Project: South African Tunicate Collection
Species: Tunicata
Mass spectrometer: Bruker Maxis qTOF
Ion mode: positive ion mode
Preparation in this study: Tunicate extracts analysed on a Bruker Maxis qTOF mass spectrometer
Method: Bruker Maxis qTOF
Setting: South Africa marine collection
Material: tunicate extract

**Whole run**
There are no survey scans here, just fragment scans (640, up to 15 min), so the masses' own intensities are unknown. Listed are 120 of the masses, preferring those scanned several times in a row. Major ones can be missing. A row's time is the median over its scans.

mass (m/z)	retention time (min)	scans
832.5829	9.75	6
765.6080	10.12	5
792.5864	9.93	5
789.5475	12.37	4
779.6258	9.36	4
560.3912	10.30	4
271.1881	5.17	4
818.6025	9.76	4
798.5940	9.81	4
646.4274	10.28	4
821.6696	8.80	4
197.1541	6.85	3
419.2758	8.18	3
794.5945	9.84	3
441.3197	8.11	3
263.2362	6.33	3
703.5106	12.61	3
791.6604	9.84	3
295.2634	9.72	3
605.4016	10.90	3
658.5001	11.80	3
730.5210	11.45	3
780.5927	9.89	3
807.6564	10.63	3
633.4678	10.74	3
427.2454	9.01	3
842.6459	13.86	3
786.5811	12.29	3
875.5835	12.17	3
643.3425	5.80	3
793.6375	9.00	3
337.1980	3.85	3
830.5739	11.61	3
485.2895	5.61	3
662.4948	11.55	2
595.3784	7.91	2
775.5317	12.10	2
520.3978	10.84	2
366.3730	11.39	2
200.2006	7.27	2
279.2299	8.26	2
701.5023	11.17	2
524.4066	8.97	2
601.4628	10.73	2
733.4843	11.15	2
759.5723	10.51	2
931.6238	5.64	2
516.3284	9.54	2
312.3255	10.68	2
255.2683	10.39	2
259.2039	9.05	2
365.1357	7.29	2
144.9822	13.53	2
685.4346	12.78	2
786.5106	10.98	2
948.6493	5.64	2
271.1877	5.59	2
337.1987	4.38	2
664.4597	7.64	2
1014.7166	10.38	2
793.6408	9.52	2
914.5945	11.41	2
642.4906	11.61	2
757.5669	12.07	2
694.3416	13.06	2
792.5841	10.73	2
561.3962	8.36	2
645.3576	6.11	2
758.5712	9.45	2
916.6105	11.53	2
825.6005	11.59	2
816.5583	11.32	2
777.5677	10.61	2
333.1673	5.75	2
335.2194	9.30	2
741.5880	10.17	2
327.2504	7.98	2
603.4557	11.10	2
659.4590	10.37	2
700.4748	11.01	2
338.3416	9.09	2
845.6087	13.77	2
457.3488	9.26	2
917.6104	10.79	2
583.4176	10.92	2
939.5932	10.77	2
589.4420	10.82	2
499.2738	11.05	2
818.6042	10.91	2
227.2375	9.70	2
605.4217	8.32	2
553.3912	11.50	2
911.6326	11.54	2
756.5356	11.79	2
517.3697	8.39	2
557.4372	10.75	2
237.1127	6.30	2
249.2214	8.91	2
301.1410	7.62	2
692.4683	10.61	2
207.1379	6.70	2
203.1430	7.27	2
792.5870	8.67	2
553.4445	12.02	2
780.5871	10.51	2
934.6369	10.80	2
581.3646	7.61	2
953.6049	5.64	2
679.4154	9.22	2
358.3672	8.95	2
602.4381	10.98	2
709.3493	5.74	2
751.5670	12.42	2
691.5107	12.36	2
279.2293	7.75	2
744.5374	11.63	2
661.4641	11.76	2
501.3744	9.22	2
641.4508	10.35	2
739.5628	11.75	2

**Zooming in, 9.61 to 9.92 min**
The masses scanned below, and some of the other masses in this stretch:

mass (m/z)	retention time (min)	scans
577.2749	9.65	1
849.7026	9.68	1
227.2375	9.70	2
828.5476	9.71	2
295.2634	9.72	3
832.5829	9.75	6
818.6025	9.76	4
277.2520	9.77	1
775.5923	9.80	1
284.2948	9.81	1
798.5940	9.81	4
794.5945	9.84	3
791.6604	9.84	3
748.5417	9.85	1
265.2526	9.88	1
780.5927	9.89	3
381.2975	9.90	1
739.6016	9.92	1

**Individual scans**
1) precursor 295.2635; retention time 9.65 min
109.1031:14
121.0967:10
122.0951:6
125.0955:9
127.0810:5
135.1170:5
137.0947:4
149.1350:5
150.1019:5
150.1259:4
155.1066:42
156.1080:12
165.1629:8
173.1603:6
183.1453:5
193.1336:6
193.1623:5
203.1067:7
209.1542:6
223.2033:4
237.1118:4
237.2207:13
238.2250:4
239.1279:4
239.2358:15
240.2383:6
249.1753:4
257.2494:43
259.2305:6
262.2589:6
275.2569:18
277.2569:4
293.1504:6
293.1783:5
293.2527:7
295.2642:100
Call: The ion is C19H35O2+.

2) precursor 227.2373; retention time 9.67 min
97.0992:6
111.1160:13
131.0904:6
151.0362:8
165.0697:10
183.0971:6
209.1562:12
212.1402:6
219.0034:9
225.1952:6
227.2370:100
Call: Tentative composition C15H31O+.

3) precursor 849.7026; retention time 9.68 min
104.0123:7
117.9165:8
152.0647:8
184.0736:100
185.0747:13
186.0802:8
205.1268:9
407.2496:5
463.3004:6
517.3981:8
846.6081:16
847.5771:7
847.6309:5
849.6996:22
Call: Probably PC 39:0, C47H94NO8P, as [M+NH4]+.
Assigned peaks: m/z 184.0736 C5H15NO4P+ | m/z 849.6996 C47H98N2O8P+ (precursor)

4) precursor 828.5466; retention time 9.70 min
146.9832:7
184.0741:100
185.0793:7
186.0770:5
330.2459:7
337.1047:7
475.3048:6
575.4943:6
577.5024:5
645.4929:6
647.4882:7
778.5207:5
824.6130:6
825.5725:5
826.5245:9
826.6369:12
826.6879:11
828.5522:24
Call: Probably PC 40:9, C48H78NO8P, as [M+H]+.
Assigned peaks: m/z 146.9832 C4H4O4P+ | m/z 184.0741 C5H15NO4P+ | m/z 330.2459 C21H32NO2+ | m/z 645.4929 C43H65O4+ | m/z 828.5522 C48H79NO8P+ (precursor)

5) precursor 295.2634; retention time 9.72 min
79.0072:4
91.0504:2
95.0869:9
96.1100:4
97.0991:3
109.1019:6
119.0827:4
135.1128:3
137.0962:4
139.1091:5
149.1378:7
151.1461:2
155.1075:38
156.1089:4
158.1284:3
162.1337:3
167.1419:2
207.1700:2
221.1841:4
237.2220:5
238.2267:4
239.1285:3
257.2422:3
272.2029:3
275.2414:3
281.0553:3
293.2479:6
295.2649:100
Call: Likely formula C19H34O2 ([M+H]+, ion C19H35O2+).
Assigned peaks: m/z 95.0869 C7H11+ | m/z 109.1019 C8H13+ | m/z 137.0962 C9H13O+ | m/z 155.1075 C9H15O2+ | m/z 237.2220 C16H29O+ (C3H6O lost) | m/z 295.2649 C19H35O2+ (precursor)

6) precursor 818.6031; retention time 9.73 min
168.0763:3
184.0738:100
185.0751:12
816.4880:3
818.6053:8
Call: ether phosphatidylcholine; PC O-40:7; C48H84NO7P; [M+H]+. Sum composition; the individual chains are not resolved.
Assigned peaks: m/z 184.0738 C5H15NO4P+ | m/z 818.6053 C48H85NO7P+ (precursor)

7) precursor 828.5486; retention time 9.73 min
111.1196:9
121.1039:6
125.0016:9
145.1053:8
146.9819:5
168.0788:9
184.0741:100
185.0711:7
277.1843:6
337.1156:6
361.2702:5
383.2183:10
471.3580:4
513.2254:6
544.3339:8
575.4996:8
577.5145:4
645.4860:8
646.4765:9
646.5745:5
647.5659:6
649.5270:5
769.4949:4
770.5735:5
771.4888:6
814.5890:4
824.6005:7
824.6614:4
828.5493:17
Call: Tentative composition C48H79NO8P+.
Assigned peaks: m/z 168.0788 C5H15NO3P+ | m/z 184.0741 C5H15NO4P+ | m/z 383.2183 C17H36O7P+ | m/z 471.3580 C27H52O4P+ | m/z 828.5493 C48H79NO8P+ (precursor)

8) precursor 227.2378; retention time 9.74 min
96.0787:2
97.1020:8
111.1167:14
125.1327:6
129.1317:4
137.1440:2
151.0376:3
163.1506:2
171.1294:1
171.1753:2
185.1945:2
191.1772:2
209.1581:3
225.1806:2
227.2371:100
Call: Tentative composition C15H31O+.
Assigned peaks: m/z 97.1020 C7H13+ | m/z 111.1167 C8H15+ | m/z 125.1327 C9H17+ | m/z 171.1753 C11H23O+ (C4H8 lost) | m/z 227.2371 C15H31O+ (precursor)

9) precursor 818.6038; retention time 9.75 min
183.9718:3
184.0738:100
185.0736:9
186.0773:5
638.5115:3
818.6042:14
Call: [M+H]+ of PC O-40:7, C48H84NO7P (rule-based lipid annotation).
Assigned peaks: m/z 184.0738 C5H15NO4P+ | m/z 818.6042 C48H85NO7P+ (precursor)

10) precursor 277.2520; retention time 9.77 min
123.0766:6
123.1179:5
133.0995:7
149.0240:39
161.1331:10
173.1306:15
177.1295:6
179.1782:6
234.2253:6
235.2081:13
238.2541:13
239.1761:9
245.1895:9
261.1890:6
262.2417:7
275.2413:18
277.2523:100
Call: Tentative composition C19H33O+. This scan alone may not settle the call.

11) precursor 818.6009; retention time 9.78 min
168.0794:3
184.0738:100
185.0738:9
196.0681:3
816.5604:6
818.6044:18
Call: ether phosphatidylcholine; PC O-40:7; C48H84NO7P; [M+H]+.
Assigned peaks: m/z 184.0738 C5H15NO4P+ | m/z 818.6044 C48H85NO7P+ (precursor)

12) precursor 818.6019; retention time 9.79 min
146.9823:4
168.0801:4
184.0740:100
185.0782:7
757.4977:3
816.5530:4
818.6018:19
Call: Probably PC O-40:7, C48H84NO7P, as [M+H]+.
Assigned peaks: m/z 184.0740 C5H15NO4P+ | m/z 818.6018 C48H85NO7P+ (precursor)

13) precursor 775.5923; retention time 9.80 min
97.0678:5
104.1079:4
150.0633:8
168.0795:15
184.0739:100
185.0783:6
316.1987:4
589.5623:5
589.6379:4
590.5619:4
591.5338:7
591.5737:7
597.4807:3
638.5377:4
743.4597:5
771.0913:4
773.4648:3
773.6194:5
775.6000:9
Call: Likely formula C42H80NO8P ([M+NH4]+, ion C42H84N2O8P+).
Assigned peaks: m/z 104.1079 C5H14NO+ | m/z 168.0795 C5H15NO3P+ | m/z 184.0739 C5H15NO4P+ | m/z 589.6379 C40H81N2+ | m/z 590.5619 C35H77NO3P+ | m/z 775.6000 C42H84N2O8P+ (precursor)

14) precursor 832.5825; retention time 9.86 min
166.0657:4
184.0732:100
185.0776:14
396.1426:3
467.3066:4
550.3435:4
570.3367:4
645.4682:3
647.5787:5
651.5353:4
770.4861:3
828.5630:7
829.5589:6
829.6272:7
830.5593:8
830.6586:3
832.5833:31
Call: Likely formula C48H82NO8P ([M+H]+, ion C48H83NO8P+).
Assigned peaks: m/z 166.0657 C12H8N+ | m/z 184.0732 C5H15NO4P+ | m/z 832.5833 C48H83NO8P+ (precursor)

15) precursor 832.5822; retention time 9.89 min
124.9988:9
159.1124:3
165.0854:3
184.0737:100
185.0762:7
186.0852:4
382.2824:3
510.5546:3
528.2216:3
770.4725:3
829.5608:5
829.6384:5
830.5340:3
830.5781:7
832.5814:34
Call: Lipid: PC 40:7 (C48H82NO8P, [M+H]+).
Assigned peaks: m/z 124.9988 C2H6O4P+ | m/z 184.0737 C5H15NO4P+ | m/z 832.5814 C48H83NO8P+ (precursor)

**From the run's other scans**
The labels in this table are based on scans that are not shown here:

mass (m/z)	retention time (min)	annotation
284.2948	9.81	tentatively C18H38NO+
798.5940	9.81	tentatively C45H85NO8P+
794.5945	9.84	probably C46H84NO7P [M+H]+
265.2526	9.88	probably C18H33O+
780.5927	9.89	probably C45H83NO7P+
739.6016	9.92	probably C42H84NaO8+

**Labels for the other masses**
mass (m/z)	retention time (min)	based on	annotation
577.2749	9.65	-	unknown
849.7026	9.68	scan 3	likely PC 39:0, C47H94NO8P [M+NH4]+
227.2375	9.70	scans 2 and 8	tentatively C15H31O+
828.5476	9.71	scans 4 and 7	likely PC 40:9, C48H78NO8P [M+H]+
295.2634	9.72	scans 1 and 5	probably C19H34O2 [M+H]+
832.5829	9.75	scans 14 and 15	PC 40:7, C48H82NO8P [M+H]+
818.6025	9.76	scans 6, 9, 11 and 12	PC O-40:7, C48H84NO7P [M+H]+
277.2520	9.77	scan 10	tentatively C19H33O+
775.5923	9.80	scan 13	probably C42H80NO8P [M+NH4]+
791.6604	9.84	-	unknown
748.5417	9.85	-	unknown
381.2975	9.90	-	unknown